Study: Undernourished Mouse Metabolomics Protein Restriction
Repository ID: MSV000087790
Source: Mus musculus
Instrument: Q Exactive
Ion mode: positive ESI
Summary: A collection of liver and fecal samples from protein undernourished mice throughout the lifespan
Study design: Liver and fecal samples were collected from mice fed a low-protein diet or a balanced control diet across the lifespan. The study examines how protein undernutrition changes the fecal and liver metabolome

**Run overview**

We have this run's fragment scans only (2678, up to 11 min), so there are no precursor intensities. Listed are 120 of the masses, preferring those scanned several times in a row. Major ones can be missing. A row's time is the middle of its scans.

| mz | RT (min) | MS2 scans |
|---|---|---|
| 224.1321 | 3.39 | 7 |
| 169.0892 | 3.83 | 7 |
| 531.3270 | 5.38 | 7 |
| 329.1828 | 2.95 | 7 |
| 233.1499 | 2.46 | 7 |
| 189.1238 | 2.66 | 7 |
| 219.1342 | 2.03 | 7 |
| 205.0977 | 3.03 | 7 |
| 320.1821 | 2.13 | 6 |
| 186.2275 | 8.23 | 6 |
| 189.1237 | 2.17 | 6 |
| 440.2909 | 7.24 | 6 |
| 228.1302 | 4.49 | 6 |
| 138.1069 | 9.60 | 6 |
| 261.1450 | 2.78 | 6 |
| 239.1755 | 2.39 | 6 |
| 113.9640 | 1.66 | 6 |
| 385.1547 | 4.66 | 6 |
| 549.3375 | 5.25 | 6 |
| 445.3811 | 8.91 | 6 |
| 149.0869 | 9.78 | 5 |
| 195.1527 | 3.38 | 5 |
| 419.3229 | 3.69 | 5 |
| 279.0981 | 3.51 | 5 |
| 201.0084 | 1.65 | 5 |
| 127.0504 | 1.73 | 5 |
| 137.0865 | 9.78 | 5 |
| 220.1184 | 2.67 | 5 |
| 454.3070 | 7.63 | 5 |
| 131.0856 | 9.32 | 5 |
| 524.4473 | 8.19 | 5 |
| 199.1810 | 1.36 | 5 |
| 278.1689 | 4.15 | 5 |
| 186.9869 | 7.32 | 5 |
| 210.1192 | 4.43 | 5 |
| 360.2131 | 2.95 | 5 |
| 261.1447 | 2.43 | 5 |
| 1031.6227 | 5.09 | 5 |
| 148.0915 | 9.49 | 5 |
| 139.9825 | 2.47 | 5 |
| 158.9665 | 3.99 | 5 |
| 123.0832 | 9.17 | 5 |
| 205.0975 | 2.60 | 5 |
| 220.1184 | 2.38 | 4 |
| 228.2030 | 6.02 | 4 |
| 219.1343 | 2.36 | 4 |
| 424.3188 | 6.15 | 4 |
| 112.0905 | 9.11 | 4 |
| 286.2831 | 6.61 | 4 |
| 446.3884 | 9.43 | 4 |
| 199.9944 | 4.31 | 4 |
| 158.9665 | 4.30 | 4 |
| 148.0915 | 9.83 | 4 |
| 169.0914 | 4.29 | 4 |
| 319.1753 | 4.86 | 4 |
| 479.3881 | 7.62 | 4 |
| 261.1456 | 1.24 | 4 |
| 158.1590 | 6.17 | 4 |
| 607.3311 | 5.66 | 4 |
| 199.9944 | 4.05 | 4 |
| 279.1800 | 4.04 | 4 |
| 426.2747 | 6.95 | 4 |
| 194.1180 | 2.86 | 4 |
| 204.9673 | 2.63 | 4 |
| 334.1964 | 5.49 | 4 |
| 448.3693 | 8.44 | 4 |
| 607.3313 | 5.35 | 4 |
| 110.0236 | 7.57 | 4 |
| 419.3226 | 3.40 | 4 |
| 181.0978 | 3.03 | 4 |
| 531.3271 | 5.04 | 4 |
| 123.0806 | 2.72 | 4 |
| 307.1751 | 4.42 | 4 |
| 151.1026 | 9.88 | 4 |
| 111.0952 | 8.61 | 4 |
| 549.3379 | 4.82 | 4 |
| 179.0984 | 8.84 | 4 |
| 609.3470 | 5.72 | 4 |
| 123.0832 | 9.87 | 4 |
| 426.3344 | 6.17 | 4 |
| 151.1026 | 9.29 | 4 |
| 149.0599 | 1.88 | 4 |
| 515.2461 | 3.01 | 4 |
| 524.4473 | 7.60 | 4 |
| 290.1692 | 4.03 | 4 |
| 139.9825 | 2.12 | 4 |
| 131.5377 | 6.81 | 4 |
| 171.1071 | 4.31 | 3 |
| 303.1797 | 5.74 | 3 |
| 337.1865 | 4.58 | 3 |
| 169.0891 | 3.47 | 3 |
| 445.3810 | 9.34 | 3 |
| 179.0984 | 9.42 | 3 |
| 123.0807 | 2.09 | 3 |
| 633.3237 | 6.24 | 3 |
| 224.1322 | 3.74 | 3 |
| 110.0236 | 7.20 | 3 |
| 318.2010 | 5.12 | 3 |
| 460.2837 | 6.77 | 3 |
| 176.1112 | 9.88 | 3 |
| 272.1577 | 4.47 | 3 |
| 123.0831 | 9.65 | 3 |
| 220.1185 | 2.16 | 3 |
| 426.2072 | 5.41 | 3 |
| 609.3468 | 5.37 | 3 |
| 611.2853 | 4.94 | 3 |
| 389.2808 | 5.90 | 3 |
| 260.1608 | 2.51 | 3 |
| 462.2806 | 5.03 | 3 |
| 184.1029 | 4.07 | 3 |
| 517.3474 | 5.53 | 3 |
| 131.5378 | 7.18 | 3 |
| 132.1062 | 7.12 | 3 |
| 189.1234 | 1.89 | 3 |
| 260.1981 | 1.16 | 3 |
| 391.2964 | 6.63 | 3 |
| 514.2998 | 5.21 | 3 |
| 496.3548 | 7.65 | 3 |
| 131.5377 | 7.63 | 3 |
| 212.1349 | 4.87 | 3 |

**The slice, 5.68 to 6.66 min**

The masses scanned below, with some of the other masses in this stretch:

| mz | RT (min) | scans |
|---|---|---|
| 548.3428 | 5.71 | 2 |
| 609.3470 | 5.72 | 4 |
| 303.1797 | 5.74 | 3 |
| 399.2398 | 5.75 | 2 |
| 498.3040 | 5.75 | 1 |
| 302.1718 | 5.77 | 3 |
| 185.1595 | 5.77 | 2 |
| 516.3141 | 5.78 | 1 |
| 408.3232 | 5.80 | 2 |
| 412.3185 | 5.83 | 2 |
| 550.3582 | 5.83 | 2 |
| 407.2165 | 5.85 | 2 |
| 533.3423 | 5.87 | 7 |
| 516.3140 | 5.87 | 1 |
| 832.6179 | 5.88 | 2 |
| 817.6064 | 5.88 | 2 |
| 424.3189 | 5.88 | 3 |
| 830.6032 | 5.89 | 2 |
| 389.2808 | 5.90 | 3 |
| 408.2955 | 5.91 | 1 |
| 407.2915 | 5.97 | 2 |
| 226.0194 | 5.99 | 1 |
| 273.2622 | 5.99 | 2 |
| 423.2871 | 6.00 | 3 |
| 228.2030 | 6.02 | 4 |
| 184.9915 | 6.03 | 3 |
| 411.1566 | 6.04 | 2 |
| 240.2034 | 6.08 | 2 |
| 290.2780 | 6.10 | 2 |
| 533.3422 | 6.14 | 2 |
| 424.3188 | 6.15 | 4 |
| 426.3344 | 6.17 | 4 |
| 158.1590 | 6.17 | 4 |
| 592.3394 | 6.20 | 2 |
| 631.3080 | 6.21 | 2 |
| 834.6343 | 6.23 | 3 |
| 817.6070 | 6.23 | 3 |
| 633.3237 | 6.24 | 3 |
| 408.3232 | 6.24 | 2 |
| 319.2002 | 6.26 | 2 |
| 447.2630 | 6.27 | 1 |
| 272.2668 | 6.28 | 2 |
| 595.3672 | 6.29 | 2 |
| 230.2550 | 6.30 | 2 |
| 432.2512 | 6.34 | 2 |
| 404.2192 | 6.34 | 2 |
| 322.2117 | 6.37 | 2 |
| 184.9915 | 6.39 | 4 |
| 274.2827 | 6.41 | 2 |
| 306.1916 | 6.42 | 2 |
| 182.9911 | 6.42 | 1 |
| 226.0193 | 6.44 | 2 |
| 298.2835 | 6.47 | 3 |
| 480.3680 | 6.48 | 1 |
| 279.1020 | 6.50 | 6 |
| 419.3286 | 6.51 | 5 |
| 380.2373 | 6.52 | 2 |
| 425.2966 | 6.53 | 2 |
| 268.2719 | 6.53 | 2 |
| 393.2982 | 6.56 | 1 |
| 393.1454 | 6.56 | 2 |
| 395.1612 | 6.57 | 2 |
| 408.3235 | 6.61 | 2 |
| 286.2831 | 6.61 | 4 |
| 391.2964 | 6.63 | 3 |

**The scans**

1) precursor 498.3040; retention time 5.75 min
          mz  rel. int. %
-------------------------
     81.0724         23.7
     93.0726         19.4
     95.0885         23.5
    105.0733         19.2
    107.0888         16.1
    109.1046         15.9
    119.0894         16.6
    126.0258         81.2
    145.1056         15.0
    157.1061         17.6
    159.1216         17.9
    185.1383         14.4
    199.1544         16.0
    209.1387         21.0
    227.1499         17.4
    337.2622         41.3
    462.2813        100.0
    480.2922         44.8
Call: Losses from the precursor: H2O to 480.2922, 2 H2O to 462.2813.

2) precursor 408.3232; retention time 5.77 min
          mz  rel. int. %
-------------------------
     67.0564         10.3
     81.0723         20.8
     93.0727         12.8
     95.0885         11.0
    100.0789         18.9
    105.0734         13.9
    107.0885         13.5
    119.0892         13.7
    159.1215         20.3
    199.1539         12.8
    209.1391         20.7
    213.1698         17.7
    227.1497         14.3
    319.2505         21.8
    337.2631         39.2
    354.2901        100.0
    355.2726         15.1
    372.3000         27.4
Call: Losses from the precursor: 2 H2O to 372.3000, 3 H2O to 354.2901.

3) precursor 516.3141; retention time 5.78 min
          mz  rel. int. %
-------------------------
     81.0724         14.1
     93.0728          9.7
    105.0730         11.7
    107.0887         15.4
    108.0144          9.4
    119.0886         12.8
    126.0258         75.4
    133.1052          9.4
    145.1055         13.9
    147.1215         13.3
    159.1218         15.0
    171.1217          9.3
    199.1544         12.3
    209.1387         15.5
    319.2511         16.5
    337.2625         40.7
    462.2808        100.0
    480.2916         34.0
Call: Losses from the precursor: 2 H2O to 480.2916, 3 H2O to 462.2808.

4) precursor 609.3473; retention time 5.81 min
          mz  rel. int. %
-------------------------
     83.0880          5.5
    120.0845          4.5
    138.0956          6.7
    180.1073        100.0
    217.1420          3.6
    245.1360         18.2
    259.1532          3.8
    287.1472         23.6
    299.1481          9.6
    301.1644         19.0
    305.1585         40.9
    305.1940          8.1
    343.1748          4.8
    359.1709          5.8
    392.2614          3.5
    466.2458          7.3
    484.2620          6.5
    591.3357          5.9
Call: Tentative formulas, best first: C34H49N4O4S+, score 0.08.

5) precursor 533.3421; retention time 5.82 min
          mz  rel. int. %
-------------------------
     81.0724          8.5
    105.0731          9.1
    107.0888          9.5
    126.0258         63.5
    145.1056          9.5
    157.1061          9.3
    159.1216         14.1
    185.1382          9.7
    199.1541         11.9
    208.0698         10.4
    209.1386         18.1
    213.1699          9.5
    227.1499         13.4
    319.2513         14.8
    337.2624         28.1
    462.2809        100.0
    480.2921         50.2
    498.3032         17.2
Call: Losses from the precursor: H2O + NH3 to 498.3032. Tentative formulas, best first: C25H49N4O6S+, score 0.12.

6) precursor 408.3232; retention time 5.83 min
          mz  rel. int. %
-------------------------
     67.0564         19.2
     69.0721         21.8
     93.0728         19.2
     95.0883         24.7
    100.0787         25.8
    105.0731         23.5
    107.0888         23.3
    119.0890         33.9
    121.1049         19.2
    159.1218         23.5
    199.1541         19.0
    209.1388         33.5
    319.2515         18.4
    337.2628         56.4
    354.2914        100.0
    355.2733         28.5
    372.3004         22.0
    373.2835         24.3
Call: Losses from the precursor: H2O + NH3 to 373.2835, 2 H2O to 372.3004, 3 H2O to 354.2914.

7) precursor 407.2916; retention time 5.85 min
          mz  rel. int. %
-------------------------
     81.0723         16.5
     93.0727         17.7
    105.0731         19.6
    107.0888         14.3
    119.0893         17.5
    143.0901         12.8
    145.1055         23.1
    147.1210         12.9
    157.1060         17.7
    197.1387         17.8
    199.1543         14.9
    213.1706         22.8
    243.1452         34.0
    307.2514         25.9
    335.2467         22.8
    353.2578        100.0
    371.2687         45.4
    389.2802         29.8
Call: Losses from the precursor: H2O to 389.2802, 2 H2O to 371.2687, 3 H2O to 353.2578.

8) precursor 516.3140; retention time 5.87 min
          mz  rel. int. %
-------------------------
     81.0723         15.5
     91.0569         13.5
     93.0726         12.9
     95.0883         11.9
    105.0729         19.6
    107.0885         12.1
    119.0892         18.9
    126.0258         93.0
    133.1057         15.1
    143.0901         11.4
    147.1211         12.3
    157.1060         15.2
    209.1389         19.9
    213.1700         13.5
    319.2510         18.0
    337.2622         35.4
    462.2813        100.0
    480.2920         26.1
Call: Losses from the precursor: 2 H2O to 480.2920, 3 H2O to 462.2813.

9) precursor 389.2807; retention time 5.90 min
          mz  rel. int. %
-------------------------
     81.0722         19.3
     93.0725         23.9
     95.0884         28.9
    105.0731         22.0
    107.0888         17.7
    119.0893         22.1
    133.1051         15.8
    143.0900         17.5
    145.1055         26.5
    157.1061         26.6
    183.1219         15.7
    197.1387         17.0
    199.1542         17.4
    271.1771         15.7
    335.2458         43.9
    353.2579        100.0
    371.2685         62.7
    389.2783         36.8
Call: Losses from the precursor: H2O to 371.2685, 2 H2O to 353.2579.

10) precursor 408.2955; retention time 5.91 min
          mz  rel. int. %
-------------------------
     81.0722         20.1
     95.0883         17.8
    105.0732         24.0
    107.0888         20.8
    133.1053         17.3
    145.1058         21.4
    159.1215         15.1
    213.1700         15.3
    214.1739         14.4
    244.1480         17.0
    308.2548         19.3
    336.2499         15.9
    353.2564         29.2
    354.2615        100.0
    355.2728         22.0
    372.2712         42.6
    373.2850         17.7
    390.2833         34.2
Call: Losses from the precursor: H2O to 390.2833, 3 H2O to 354.2615.

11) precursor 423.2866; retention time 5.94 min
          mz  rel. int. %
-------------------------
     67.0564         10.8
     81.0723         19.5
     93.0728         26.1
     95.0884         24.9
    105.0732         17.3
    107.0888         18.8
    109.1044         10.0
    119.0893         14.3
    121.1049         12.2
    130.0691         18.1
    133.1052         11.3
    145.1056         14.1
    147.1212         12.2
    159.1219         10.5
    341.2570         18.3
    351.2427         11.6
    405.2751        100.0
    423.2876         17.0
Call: Ion formula probably C23H39N2O5+. This ion alone may not settle the call. Much of the strong signal is not assigned to this ion.

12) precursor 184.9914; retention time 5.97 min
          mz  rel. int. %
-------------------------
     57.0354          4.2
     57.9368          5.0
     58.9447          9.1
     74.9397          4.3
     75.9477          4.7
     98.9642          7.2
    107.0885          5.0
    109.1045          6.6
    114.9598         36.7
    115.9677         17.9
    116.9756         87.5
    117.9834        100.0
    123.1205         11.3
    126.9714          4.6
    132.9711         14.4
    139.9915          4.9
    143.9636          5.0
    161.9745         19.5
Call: Reads as inorganic or metal-containing ion.

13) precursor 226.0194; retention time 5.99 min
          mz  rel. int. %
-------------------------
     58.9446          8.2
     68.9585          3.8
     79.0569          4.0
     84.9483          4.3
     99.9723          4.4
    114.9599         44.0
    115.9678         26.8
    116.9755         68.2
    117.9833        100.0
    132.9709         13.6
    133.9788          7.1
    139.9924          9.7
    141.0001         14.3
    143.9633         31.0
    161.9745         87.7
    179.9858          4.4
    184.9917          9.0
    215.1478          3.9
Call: Reads as inorganic or metal-containing ion.

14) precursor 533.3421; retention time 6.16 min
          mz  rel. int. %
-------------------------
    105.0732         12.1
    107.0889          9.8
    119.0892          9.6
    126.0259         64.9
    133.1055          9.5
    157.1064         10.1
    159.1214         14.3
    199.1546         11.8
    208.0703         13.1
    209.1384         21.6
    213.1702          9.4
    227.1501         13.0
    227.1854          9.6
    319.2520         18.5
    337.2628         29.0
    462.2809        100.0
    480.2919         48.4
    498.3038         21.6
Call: Ion formula probably C29H50NaO7+. This ion alone may not settle the call. Much of the strong signal is not assigned to this ion.

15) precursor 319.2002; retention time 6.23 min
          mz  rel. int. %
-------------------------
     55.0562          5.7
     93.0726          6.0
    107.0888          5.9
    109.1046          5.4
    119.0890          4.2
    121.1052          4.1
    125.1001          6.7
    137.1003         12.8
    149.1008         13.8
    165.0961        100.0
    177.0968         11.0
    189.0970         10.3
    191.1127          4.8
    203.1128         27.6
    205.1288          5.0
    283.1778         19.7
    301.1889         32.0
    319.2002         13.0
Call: Losses from the precursor: H2O to 301.1889, 2 H2O to 283.1778.

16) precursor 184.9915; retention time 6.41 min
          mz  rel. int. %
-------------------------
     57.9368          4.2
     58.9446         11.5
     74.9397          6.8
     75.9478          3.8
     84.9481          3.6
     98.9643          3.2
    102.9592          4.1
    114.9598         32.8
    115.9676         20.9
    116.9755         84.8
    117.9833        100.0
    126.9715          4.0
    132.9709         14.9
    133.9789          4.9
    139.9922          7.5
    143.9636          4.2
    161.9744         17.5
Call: Reads as inorganic or metal-containing ion.

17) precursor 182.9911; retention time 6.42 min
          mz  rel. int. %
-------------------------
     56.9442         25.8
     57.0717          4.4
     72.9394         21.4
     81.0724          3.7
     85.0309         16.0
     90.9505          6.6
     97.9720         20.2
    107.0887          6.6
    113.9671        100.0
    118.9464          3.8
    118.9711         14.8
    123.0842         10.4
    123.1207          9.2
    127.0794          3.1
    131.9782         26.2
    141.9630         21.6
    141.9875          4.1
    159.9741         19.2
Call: Reads as inorganic or metal-containing ion.

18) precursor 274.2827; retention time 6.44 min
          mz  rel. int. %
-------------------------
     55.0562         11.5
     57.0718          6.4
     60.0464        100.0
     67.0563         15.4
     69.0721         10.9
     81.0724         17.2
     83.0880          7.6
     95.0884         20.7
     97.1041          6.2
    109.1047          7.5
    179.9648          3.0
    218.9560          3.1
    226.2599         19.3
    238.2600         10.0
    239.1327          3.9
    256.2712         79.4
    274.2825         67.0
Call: Losses from the precursor: H2O to 256.2712, 2 H2O to 238.2600.

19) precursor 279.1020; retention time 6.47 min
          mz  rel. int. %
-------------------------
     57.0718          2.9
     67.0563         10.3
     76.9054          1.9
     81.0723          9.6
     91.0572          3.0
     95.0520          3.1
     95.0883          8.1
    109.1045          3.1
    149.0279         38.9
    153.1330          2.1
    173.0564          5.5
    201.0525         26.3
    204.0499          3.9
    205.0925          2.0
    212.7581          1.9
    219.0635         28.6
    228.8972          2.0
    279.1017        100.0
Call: Ion formula probably C18H15O3+. May be an in-source fragment. Much of the strong signal is not assigned to this ion.

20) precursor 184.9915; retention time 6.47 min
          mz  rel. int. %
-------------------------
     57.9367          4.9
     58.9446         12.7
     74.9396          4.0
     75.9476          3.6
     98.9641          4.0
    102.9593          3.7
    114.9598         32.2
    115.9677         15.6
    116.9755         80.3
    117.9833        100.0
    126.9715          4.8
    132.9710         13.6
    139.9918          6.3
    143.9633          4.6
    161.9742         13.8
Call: Reads as inorganic or metal-containing ion.

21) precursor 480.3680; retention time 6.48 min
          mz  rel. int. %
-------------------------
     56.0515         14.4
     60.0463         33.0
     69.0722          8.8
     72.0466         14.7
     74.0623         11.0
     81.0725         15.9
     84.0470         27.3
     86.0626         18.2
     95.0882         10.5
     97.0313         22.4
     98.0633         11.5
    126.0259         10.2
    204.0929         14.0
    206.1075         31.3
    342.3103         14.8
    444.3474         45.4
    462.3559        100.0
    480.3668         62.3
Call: Losses from the precursor: H2O to 462.3559, 2 H2O to 444.3474.

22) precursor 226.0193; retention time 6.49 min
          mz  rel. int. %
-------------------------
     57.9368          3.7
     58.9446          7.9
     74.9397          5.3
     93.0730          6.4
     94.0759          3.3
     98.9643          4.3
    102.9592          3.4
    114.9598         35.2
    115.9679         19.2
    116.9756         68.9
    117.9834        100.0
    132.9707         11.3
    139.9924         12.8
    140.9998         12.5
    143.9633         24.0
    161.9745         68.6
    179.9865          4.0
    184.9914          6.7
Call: Reads as inorganic or metal-containing ion.

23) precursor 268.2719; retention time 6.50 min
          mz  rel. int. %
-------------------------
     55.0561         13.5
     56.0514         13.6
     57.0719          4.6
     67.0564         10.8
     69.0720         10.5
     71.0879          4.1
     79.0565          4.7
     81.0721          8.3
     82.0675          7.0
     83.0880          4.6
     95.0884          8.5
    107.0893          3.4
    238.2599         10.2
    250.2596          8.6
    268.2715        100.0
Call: Losses from the precursor: H2O to 250.2596, CH2O to 238.2599.

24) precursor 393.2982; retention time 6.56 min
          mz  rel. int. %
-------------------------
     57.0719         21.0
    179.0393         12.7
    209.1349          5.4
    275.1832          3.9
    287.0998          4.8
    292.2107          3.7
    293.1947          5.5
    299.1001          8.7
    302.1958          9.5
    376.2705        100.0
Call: Losses from the precursor: NH3 to 376.2705. Tentative formulas, best first: C19H41N2O6+, score 0.32.

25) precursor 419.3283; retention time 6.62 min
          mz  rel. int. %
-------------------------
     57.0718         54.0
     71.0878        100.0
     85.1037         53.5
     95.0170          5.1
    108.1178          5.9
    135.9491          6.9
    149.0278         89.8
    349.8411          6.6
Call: Ion formula probably C25H43N2O3+. A better scan would help confirm this. Much of the strong signal is not assigned to this ion.

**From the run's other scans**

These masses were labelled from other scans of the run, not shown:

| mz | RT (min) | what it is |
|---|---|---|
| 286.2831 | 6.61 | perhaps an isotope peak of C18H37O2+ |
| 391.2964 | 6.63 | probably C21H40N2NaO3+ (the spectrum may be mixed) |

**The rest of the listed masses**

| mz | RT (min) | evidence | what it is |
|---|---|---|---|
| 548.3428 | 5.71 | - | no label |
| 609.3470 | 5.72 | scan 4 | no label |
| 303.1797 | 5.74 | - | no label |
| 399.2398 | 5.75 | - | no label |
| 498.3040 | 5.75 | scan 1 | no label |
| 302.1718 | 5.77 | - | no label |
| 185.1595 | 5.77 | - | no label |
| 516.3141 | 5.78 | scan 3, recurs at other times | no label (perhaps background, or a peak's tail) |
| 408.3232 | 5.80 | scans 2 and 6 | no label |
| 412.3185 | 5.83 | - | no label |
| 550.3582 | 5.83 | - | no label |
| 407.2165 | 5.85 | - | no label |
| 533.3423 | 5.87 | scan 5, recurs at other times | no label (perhaps background, or a peak's tail) |
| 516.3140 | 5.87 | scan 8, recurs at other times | no label (perhaps background, or a peak's tail) |
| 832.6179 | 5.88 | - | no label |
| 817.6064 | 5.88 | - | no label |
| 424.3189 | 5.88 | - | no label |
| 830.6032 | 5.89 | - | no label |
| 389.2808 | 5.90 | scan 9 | no label |
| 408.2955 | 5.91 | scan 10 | no label |
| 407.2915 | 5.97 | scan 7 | no label |
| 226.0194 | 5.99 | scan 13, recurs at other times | probably an inorganic or metal-containing ion (perhaps background, or a peak's tail) |
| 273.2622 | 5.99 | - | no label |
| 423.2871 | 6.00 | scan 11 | tentatively C23H39N2O5+ (the spectrum may be mixed) |
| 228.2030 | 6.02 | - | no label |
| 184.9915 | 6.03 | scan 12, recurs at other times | probably an inorganic or metal-containing ion (perhaps background, or a peak's tail) |
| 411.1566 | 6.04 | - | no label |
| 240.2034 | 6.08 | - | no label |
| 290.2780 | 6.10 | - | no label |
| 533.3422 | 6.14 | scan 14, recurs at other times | tentatively C29H50NaO7+ (the spectrum may be mixed) (perhaps background, or a peak's tail) |
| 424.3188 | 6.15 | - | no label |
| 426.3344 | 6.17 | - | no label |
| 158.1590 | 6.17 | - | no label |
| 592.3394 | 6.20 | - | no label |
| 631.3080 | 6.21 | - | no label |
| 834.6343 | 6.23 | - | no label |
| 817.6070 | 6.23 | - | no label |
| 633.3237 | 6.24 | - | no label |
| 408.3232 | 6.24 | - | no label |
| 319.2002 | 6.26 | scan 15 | no label |
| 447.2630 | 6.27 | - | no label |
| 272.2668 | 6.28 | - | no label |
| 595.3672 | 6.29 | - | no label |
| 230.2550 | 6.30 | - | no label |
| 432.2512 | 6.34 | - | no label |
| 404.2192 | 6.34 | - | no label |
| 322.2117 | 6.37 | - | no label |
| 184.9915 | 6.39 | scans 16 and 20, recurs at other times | probably an inorganic or metal-containing ion (perhaps background, or a peak's tail) |
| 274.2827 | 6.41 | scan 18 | no label |
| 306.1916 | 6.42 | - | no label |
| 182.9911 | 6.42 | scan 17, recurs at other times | probably an inorganic or metal-containing ion (perhaps background, or a peak's tail) |
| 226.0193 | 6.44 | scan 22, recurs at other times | probably an inorganic or metal-containing ion (perhaps background, or a peak's tail) |
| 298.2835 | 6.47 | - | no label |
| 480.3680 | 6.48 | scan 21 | no label |
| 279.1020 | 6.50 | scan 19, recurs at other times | tentatively C18H15O3+ (the spectrum may be mixed) (perhaps background, or a peak's tail) |
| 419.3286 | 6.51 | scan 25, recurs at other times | tentatively C25H43N2O3+ (the spectrum may be mixed) (perhaps background, or a peak's tail) |
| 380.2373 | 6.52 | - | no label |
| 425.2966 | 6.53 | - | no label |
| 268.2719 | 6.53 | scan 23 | no label |
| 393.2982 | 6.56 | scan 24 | no label |
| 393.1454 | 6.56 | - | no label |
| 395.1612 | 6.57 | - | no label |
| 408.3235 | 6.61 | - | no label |